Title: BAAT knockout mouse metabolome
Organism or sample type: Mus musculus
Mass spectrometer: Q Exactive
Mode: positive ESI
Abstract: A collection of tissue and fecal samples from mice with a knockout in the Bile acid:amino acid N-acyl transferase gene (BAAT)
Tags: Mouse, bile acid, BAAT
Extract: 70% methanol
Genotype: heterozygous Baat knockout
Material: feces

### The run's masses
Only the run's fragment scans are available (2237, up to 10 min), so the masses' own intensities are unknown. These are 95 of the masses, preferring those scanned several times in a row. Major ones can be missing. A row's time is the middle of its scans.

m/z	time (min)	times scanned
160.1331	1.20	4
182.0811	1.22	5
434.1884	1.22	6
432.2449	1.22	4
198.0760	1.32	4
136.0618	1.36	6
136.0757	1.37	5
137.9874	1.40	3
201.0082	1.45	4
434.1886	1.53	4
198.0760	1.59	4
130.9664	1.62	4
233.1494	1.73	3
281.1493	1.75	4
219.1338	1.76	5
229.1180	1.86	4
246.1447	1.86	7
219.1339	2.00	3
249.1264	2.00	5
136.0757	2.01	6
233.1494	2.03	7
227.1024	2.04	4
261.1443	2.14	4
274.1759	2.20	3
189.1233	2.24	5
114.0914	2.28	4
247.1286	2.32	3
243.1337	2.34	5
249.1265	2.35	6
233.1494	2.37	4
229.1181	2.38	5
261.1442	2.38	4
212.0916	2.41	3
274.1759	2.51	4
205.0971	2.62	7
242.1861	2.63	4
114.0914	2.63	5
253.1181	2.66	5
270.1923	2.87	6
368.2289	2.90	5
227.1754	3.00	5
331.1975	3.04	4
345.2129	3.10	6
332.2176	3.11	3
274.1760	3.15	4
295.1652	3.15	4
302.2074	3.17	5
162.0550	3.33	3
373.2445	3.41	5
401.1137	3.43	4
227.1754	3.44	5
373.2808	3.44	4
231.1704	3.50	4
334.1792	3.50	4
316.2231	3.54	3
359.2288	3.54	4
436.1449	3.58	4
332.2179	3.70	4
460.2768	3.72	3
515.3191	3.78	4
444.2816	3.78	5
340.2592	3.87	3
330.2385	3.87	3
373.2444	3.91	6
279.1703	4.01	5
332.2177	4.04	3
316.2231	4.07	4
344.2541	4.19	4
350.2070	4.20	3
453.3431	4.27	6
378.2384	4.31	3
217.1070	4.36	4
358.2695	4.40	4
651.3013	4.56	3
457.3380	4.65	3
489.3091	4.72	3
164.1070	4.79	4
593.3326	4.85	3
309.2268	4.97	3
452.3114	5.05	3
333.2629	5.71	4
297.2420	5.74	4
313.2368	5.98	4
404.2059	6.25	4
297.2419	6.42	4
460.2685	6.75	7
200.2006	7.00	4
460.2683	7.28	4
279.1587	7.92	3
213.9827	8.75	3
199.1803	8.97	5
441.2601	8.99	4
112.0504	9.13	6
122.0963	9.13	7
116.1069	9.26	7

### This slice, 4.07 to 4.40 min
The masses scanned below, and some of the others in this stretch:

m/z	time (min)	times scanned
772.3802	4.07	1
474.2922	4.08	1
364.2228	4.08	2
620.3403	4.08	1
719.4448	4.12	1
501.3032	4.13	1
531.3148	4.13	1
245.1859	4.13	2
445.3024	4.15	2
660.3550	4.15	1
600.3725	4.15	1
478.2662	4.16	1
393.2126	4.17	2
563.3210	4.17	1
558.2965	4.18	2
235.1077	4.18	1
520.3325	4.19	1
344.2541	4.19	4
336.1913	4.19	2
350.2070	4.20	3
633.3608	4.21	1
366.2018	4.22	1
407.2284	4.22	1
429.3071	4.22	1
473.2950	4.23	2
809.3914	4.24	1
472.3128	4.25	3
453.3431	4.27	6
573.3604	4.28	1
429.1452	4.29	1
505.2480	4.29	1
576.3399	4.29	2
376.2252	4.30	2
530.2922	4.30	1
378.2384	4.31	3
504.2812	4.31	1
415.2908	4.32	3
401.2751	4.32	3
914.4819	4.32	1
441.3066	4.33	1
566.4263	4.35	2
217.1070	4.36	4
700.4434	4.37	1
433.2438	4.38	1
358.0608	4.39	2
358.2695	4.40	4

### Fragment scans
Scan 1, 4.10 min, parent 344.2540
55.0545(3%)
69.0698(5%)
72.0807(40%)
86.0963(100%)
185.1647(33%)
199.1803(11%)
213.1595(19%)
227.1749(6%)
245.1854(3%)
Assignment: C17H34N3O4+; most likely C17H33N3O4 as [M+H]+. No structure assigned. Confidence 0.99.
Peak formulas, by exact mass:
69.0698 C5H9+
72.0807 C4H10N+
86.0963 C5H12N+
185.1647 C10H21N2O+
199.1803 C11H23N2O+
213.1595 C11H21N2O2+
227.1749 C12H23N2O2+
Possible structures for C17H33N3O4 [M+H]+ (probability):
Val-Ile-Ile, CCC(C)C(NC(=O)C(NC(=O)C(N)C(C)C)C(C)CC)C(=O)O (6%)
Val-Ile-Leu, CCC(C)C(NC(=O)C(N)C(C)C)C(=O)NC(CC(C)C)C(=O)O (4%)
Val-Leu-Ile, CCC(C)C(NC(=O)C(CC(C)C)NC(=O)C(N)C(C)C)C(=O)O (3%)
other (87%)

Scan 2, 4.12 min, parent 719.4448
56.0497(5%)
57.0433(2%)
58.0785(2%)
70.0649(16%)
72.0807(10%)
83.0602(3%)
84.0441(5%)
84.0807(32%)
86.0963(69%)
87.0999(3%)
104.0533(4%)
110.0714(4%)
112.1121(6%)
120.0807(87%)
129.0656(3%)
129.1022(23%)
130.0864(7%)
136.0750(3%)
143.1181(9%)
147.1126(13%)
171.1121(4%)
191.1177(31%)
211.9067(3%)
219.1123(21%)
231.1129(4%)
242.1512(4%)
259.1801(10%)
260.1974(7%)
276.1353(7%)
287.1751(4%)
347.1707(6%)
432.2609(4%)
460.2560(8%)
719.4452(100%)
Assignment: C35H59N8O8+; most likely C35H58N8O8 as [M+H]+. No structure assigned. Confidence 0.83. Class: Polypeptides.
Peak formulas, by exact mass:
56.0497 C3H6N+
70.0649 C4H8N+
72.0807 C4H10N+
84.0441 C4H6NO+
84.0807 C5H10N+
86.0963 C5H12N+
110.0714 C5H8N3+
112.1121 C7H14N+
120.0807 C8H10N+
129.1022 C6H13N2O+
130.0864 C6H12NO2+
143.1181 C7H15N2O+
147.1126 C6H15N2O2+
171.1121 C8H15N2O2+
191.1177 C11H15N2O+
219.1123 C12H15N2O2+
231.1129 C13H15N2O2+
259.1801 C16H23N2O+
260.1974 C12H26N3O3+
287.1751 C17H23N2O2+
432.2609 C22H34N5O4+
460.2560 C23H34N5O5+
719.4452 C35H59N8O8+ precursor

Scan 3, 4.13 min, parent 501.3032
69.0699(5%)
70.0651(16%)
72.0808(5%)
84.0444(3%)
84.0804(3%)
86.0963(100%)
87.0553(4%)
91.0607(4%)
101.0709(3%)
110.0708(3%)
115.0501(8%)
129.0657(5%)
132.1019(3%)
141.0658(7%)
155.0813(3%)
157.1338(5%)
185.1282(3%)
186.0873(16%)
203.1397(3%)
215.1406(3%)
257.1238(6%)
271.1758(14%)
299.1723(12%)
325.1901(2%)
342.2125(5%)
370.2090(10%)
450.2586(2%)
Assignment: Ion formula probably C22H41N6O7+. This ion alone may not settle the call. Confidence 0.59.
Peak formulas, by exact mass:
69.0699 C5H9+
70.0651 C4H8N+
72.0808 C4H10N+
86.0963 C5H12N+
115.0501 C4H7N2O2+
129.0657 C5H9N2O2+
141.0658 C6H9N2O2+
157.1338 C8H17N2O+
186.0873 C7H12N3O3+
257.1238 C10H17N4O4+
271.1758 C12H23N4O3+
299.1723 C15H25NO5+•
342.2125 C15H28N5O4+
370.2090 C16H28N5O5+

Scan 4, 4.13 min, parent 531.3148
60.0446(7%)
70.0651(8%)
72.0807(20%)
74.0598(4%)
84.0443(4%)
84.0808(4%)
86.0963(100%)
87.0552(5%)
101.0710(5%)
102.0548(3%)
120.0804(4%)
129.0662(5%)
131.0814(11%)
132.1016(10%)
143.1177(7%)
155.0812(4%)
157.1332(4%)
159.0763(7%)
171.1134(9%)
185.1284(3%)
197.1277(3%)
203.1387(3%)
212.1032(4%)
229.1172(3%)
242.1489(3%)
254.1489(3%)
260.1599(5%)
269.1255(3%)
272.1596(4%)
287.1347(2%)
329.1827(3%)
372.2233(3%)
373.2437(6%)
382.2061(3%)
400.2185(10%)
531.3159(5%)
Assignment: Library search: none. Formula: undetermined. Low-mass fragments fit 159.0763 C6H11N2O3+, 143.1177 C7H15N2O+, 132.1016 C6H14NO2+, 131.0814 C5H11N2O2+, 87.0552 C3H7N2O+, 86.0963 C5H12N+, 72.0807 C4H10N+, 70.0651 C4H8N+, 60.0446 C2H6NO+.

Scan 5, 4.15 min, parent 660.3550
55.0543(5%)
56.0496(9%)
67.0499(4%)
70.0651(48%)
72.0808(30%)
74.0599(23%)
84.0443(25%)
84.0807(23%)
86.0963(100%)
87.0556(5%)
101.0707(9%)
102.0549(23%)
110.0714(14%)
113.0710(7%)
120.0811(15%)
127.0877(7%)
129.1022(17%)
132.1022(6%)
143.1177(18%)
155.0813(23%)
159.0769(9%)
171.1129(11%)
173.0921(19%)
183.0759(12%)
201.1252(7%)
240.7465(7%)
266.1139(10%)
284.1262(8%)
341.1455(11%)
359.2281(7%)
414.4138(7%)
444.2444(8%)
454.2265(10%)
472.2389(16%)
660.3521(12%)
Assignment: Ion formula probably C28H50N7O11+. The call may need more than this one scan. Confidence 0.66.
Peak formulas, by exact mass:
55.0543 C4H7+
56.0496 C3H6N+
70.0651 C4H8N+
72.0808 C4H10N+
74.0599 C3H8NO+
84.0443 C4H6NO+
84.0807 C5H10N+
86.0963 C5H12N+
87.0556 C3H7N2O+
101.0707 C4H9N2O+
102.0549 C4H8NO2+
110.0714 C5H8N3+
113.0710 C5H9N2O+
120.0811 C8H10N+
129.1022 C6H13N2O+
132.1022 C6H14NO2+
143.1177 C7H15N2O+
155.0813 C7H11N2O2+
159.0769 C6H11N2O3+
171.1129 C8H15N2O2+
173.0921 C7H13N2O3+
183.0759 C8H11N2O3+
341.1455 C14H21N4O6+
359.2281 C16H31N4O5+
472.2389 C20H34N5O8+
660.3521 C28H50N7O11+ precursor

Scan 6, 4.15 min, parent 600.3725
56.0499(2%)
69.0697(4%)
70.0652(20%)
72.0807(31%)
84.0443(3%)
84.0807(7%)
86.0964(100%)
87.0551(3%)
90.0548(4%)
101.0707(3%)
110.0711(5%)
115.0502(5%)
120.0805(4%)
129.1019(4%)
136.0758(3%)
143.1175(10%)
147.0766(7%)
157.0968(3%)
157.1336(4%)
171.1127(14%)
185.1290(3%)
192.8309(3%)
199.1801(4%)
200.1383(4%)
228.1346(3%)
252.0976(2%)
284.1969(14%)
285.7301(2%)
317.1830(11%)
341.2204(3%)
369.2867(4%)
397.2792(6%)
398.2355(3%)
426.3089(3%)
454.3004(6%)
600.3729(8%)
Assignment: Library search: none. Formula: undetermined. Low-mass fragments fit 171.1127 C8H15N2O2+, 147.0766 C5H11N2O3+, 143.1175 C7H15N2O+, 110.0711 C5H8N3+, 86.0964 C5H12N+, 84.0807 C5H10N+, 72.0807 C4H10N+, 70.0652 C4H8N+.

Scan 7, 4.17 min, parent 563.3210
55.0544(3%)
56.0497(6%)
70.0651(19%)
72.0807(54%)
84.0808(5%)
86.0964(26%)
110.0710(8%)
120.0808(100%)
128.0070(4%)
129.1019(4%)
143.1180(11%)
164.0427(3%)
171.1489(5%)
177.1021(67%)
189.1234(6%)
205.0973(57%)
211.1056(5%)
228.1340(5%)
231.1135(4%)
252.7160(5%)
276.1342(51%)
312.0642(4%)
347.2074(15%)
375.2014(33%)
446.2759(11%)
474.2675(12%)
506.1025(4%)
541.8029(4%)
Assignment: C27H43N6O7+; most likely C27H42N6O7 as [M+H]+. No structure assigned. Confidence 0.95. Class: Carboxylic acids and derivatives.
Peak formulas, by exact mass:
56.0497 C3H6N+
70.0651 C4H8N+
72.0807 C4H10N+
84.0808 C5H10N+
86.0964 C5H12N+
110.0710 C5H8N3+
120.0808 C8H10N+
129.1019 C6H13N2O+
143.1180 C7H15N2O+
171.1489 C9H19N2O+
177.1021 C10H13N2O+
189.1234 C8H17N2O3+
205.0973 C11H13N2O2+
228.1340 C10H18N3O3+
231.1135 C13H15N2O2+
276.1342 C14H18N3O3+
375.2014 C19H27N4O4+
446.2759 C23H36N5O4+
Possible structures for C27H42N6O7 [M+H]+ (probability):
CC(NC(=O)C(NC(=O)C(NC(=O)C(C)NC(=O)C(Cc1ccccc1)NC(=O)CN)C(C)C)C(C)C)C(=O)O (in silico) (15%)
other (85%)

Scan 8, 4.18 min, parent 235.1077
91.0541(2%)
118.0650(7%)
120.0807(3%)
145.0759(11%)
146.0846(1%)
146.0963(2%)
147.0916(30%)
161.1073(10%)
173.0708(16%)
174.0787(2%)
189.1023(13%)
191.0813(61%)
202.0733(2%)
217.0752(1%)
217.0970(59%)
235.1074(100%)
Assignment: Tentatively 4-(2-hydroxyethyl)-6,7-dimethyl-1H-quinoxaline-2,3-dione, Cc1cc2[nH]c(=O)c(=O)n(CCO)c2cc1C (C12H14N2O3, [M+H]+). Confidence 0.59. Class: Diazanaphthalenes.
Peak formulas, by exact mass:
118.0650 C8H8N+
120.0807 C8H10N+
145.0759 C9H9N2+
147.0916 C9H11N2+
161.1073 C10H13N2+
173.0708 C10H9N2O+
189.1023 C11H13N2O+
191.0813 C10H11N2O2+
217.0970 C12H13N2O2+
235.1074 C12H15N2O3+ precursor
Possible structures for C12H14N2O3 [M+H]+ (probability):
4-(2-hydroxyethyl)-6,7-dimethyl-1H-quinoxaline-2,3-dione, Cc1cc2[nH]c(=O)c(=O)n(CCO)c2cc1C (59%)
other (41%)

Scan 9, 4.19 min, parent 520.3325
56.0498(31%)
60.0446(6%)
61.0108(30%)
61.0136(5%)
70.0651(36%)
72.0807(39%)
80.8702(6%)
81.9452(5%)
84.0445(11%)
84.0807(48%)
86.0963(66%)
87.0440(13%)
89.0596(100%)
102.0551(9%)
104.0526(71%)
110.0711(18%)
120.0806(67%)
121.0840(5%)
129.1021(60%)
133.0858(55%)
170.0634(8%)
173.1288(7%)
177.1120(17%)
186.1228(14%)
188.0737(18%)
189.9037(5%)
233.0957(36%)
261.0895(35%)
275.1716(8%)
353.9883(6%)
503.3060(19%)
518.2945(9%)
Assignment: Ion formula probably C22H50NO12+. Confidence 0.76.
Peak formulas, by exact mass:
87.0440 C4H7O2+
89.0596 C4H9O2+
133.0858 C6H13O3+
177.1120 C8H17O4+
233.0957 C17H13O+
503.3060 C22H47O12+

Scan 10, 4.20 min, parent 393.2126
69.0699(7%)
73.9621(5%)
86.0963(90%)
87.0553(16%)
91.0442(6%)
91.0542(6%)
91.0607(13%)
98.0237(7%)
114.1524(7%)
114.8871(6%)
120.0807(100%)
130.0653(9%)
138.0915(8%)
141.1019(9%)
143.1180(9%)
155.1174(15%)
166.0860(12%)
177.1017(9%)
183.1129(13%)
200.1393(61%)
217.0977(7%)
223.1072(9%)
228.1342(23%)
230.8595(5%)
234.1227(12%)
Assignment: Tentatively Asn-Ile-Phe, CCC(C)C(NC(=O)C(N)CC(N)=O)C(=O)NC(Cc1ccccc1)C(=O)O or a related isomer (C19H28N4O5, [M+H]+). Confidence 0.52. Class: Polypeptides.
Peak formulas, by exact mass:
69.0699 C5H9+
86.0963 C5H12N+
87.0553 C3H7N2O+
91.0542 C7H7+
98.0237 C4H4NO2+
120.0807 C8H10N+
130.0653 C9H8N+
138.0915 C8H12NO+
141.1019 C7H13N2O+
143.1180 C7H15N2O+
155.1174 C8H15N2O+
166.0860 C9H12NO2+
177.1017 C10H13N2O+
183.1129 C9H15N2O2+
200.1393 C9H18N3O2+
217.0977 C12H13N2O2+
223.1072 C11H15N2O3+
228.1342 C10H18N3O3+
234.1227 C12H16N3O2+
Possible structures for C19H28N4O5 [M+H]+ (probability):
Asn-Ile-Phe, CCC(C)C(NC(=O)C(N)CC(N)=O)C(=O)NC(Cc1ccccc1)C(=O)O (9%)
Asn-Leu-Phe, CC(C)CC(NC(=O)C(N)CC(N)=O)C(=O)NC(Cc1ccccc1)C(=O)O (8%)
other (83%)

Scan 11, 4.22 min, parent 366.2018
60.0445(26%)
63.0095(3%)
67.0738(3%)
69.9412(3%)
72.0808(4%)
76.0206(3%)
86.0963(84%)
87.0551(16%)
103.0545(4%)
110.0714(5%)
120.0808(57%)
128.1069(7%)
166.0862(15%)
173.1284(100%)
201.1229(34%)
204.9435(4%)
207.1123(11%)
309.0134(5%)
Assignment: Tentatively Ser-Leu-Phe, CC(C)CC(NC(=O)C(N)CO)C(=O)NC(Cc1ccccc1)C(=O)O or a related isomer (C18H27N3O5, [M+H]+). Confidence 0.53. Class: Polypeptides.
Peak formulas, by exact mass:
60.0445 C2H6NO+
86.0963 C5H12N+
87.0551 C3H7N2O+
110.0714 C5H8N3+
120.0808 C8H10N+
128.1069 C7H14NO+
166.0862 C9H12NO2+
173.1284 C8H17N2O2+
201.1229 C9H17N2O3+
207.1123 C11H15N2O2+
Possible structures for C18H27N3O5 [M+H]+ (probability):
Ser-Leu-Phe, CC(C)CC(NC(=O)C(N)CO)C(=O)NC(Cc1ccccc1)C(=O)O (26%)
Ser-Ile-Phe, CCC(C)C(NC(=O)C(N)CO)C(=O)NC(Cc1ccccc1)C(=O)O (7%)
other (67%)

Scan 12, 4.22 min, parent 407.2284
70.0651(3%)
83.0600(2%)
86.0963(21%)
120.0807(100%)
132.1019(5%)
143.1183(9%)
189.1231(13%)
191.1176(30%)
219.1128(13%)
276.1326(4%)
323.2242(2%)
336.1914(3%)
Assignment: C20H31N4O5+; most likely C20H30N4O5 as [M+H]+. No structure assigned. Confidence 1.00. Class: Polypeptides.
Peak formulas, by exact mass:
86.0963 C5H12N+
120.0807 C8H10N+
132.1019 C6H14NO2+
143.1183 C7H15N2O+
189.1231 C8H17N2O3+
191.1176 C11H15N2O+
219.1128 C12H15N2O2+
Possible structures for C20H30N4O5 [M+H]+ (probability):
CCC(C)C(NC(=O)CNC(=O)C(Cc1ccccc1)NC(=O)C(C)N)C(=O)O (in silico) (10%)
CC(C)CC(NC(=O)CNC(=O)C(Cc1ccccc1)NC(=O)C(C)N)C(=O)O (in silico) (3%)
other (87%)

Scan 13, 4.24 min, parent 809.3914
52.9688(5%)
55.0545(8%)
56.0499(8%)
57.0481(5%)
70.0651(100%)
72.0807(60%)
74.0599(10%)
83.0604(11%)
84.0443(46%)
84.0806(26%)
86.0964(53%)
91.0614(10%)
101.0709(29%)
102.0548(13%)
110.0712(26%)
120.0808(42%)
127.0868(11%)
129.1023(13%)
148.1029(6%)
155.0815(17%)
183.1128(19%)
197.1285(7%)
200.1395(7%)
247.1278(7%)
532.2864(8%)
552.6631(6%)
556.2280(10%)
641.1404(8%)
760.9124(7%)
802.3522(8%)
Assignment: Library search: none. Formula: undetermined. Low-mass fragments fit 155.0815 C7H11N2O2+, 129.1023 C6H13N2O+, 127.0868 C6H11N2O+, 120.0808 C8H10N+, 110.0712 C5H8N3+, 102.0548 C4H8NO2+, 101.0709 C4H9N2O+, 86.0964 C5H12N+, 84.0806 C5H10N+, 84.0443 C4H6NO+, 83.0604 C4H7N2+, 74.0599 C3H8NO+, 72.0807 C4H10N+, 70.0651 C4H8N+, 56.0499 C3H6N+, 55.0545 C4H7+.

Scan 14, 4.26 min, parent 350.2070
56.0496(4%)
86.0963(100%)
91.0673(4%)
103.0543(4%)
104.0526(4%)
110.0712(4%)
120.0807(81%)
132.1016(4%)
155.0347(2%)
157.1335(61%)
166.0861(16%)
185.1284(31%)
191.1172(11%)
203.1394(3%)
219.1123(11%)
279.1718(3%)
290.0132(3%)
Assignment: Tentatively Ala-Leu-Phe, CC(C)CC(NC(=O)C(C)N)C(=O)NC(Cc1ccccc1)C(=O)O or a related isomer (C18H27N3O4, [M+H]+). Confidence 0.53. Class: Polypeptides.
Peak formulas, by exact mass:
56.0496 C3H6N+
86.0963 C5H12N+
110.0712 C5H8N3+
120.0807 C8H10N+
132.1016 C6H14NO2+
157.1335 C8H17N2O+
166.0861 C9H12NO2+
185.1284 C9H17N2O2+
191.1172 C11H15N2O+
219.1123 C12H15N2O2+
Possible structures for C18H27N3O4 [M+H]+ (probability):
Ala-Leu-Phe, CC(C)CC(NC(=O)C(C)N)C(=O)NC(Cc1ccccc1)C(=O)O (40%)
Ala-Ile-Phe, CCC(C)C(NC(=O)C(C)N)C(=O)NC(Cc1ccccc1)C(=O)O (4%)
Ala-Phe-Leu, CC(C)CC(NC(=O)C(Cc1ccccc1)NC(=O)C(C)N)C(=O)O (3%)
other (53%)

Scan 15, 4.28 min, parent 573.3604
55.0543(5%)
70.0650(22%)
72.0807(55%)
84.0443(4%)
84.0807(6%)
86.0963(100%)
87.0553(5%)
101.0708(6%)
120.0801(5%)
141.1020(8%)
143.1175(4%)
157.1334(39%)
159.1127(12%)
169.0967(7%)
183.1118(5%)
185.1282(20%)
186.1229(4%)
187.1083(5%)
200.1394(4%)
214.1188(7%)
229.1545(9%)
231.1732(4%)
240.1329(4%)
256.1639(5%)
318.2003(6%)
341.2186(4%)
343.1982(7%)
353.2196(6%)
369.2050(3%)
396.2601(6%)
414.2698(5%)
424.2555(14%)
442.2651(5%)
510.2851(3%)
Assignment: C26H49N6O8+; most likely C26H48N6O8 as [M+H]+. No structure assigned. This scan alone may not settle the call. Confidence 0.88.
Peak formulas, by exact mass:
55.0543 C4H7+
70.0650 C4H8N+
72.0807 C4H10N+
84.0443 C4H6NO+
84.0807 C5H10N+
86.0963 C5H12N+
87.0553 C3H7N2O+
101.0708 C4H9N2O+
120.0801 C8H10N+
141.1020 C7H13N2O+
143.1175 C7H15N2O+
157.1334 C8H17N2O+
159.1127 C7H15N2O2+
169.0967 C8H13N2O2+
183.1118 C9H15N2O2+
185.1282 C9H17N2O2+
186.1229 C8H16N3O2+
187.1083 C8H15N2O3+
200.1394 C9H18N3O2+
214.1188 C9H16N3O3+
229.1545 C11H21N2O3+
343.1982 C15H27N4O5+
414.2698 C19H36N5O5+
424.2555 C20H34N5O5+
442.2651 C20H36N5O6+

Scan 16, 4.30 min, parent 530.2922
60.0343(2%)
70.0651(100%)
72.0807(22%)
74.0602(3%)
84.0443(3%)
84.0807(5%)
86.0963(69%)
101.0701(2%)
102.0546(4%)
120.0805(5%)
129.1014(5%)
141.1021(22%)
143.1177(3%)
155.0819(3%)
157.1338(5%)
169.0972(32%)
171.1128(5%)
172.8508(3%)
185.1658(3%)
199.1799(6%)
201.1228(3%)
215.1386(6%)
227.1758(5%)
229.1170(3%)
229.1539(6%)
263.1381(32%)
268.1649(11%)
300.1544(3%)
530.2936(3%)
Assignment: Ion formula probably C22H40N7O8+. The call may need more than this one scan. Confidence 0.80.
Peak formulas, by exact mass:
70.0651 C4H8N+
72.0807 C4H10N+
84.0807 C5H10N+
86.0963 C5H12N+
120.0805 C8H10N+
129.1014 C6H13N2O+
141.1021 C7H13N2O+
157.1338 C8H17N2O+
169.0972 C8H13N2O2+
171.1128 C8H15N2O2+
199.1799 C11H23N2O+
215.1386 C10H19N2O3+
227.1758 C12H23N2O2+
229.1539 C11H21N2O3+
263.1381 C14H19N2O3+
268.1649 C13H22N3O3+
530.2936 C22H40N7O8+ precursor

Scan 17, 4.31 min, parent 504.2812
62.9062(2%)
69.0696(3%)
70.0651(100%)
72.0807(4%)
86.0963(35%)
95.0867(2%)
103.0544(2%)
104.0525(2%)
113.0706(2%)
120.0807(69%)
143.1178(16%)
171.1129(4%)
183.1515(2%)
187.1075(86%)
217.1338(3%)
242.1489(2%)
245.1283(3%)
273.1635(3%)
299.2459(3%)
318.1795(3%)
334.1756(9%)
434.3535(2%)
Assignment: C25H38N5O6+; most likely C25H37N5O6 as [M+H]+. No structure assigned. Confidence 0.93.
Peak formulas, by exact mass:
70.0651 C4H8N+
86.0963 C5H12N+
120.0807 C8H10N+
143.1178 C7H15N2O+
187.1075 C8H15N2O3+
334.1756 C17H24N3O4+
Possible structures for C25H37N5O6 [M+H]+ (probability):
CCC(C)C(NC(=O)CN)C(=O)NC(Cc1ccccc1)C(=O)N1CCCC1C(=O)NC(C)C(=O)O (in silico) (18%)
other (82%)

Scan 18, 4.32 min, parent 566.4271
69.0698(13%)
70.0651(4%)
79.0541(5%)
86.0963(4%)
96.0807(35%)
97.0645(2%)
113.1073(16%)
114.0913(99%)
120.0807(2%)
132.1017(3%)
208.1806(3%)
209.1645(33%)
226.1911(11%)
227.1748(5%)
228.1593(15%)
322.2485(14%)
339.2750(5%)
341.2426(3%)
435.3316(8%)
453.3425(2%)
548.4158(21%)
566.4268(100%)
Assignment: Ion formula probably C30H56N5O5+. Confidence 0.59. Class: Lactams.
Peak formulas, by exact mass:
69.0698 C5H9+
79.0541 C6H7+
86.0963 C5H12N+
96.0807 C6H10N+
113.1073 C6H13N2+
114.0913 C6H12NO+
209.1645 C12H21N2O+
226.1911 C12H24N3O+
227.1748 C12H23N2O2+
228.1593 C12H22NO3+
322.2485 C18H32N3O2+
339.2750 C18H35N4O2+
435.3316 C24H43N4O3+
548.4158 C30H54N5O4+
566.4268 C30H56N5O5+ precursor
Possible structures for C30H55N5O5 [M+H]+ (probability):
O=C1CCCCCNC(=O)CCCCCNC(=O)CCCCCNC(=O)CCCCCNC(=O)CCCCCN1 (48%)
other (52%)

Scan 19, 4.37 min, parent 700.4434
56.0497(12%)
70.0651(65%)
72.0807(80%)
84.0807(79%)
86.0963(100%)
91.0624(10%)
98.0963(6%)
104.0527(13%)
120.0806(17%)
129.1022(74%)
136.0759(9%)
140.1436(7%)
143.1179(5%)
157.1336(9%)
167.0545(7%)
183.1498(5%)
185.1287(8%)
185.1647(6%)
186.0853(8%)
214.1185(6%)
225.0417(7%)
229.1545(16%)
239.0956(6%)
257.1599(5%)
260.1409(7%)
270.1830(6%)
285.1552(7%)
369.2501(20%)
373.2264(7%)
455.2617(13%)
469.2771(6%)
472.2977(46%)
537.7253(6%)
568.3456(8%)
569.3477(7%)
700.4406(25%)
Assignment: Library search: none. Formula: undetermined. Low-mass fragments fit 157.1336 C8H17N2O+, 143.1179 C7H15N2O+, 140.1436 C9H18N+, 136.0759 C8H10NO+, 129.1022 C6H13N2O+, 120.0806 C8H10N+, 98.0963 C6H12N+, 86.0963 C5H12N+, 84.0807 C5H10N+, 72.0807 C4H10N+, 70.0651 C4H8N+, 56.0497 C3H6N+.

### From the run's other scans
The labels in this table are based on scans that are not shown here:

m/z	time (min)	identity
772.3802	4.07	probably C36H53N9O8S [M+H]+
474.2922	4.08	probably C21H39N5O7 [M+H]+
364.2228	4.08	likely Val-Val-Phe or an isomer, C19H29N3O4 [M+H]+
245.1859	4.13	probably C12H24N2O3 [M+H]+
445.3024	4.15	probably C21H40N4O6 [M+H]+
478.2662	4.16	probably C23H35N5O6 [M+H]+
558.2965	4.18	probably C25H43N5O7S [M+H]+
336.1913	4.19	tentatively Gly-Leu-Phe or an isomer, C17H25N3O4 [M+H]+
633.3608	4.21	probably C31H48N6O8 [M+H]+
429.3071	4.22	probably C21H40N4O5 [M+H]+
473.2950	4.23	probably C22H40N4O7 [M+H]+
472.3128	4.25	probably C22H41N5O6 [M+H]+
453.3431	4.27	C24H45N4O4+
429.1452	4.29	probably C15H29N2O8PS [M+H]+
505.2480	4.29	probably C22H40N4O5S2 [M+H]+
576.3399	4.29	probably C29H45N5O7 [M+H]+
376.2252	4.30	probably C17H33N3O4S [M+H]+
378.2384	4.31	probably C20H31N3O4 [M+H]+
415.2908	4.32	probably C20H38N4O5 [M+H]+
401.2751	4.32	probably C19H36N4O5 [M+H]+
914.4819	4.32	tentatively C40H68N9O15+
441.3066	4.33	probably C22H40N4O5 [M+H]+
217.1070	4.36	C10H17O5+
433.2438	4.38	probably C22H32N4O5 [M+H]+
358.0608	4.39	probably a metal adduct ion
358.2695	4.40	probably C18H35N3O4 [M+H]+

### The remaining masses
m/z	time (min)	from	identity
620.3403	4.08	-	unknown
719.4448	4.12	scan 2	probably C35H58N8O8 [M+H]+
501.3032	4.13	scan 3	tentatively C22H41N6O7+
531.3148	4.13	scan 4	unknown
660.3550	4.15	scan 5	tentatively C28H50N7O11+
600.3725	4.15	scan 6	unknown
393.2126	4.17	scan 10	tentatively Asn-Ile-Phe or an isomer, C19H28N4O5 [M+H]+
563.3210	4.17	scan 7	probably C27H42N6O7 [M+H]+
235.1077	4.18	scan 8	tentatively 4-(2-hydroxyethyl)-6,7-dimethyl-1H-quinoxaline-2,3-dione, C12H14N2O3 [M+H]+
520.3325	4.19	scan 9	tentatively C22H50NO12+
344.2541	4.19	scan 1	probably C17H33N3O4 [M+H]+
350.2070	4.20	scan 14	tentatively Ala-Leu-Phe or an isomer, C18H27N3O4 [M+H]+
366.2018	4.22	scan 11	tentatively Ser-Leu-Phe or an isomer, C18H27N3O5 [M+H]+
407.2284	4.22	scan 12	probably C20H30N4O5 [M+H]+
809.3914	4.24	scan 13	unknown
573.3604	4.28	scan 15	probably C26H48N6O8 [M+H]+
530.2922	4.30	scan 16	tentatively C22H40N7O8+
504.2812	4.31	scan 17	probably C25H37N5O6 [M+H]+
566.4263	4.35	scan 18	tentatively C30H56N5O5+
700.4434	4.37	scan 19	unknown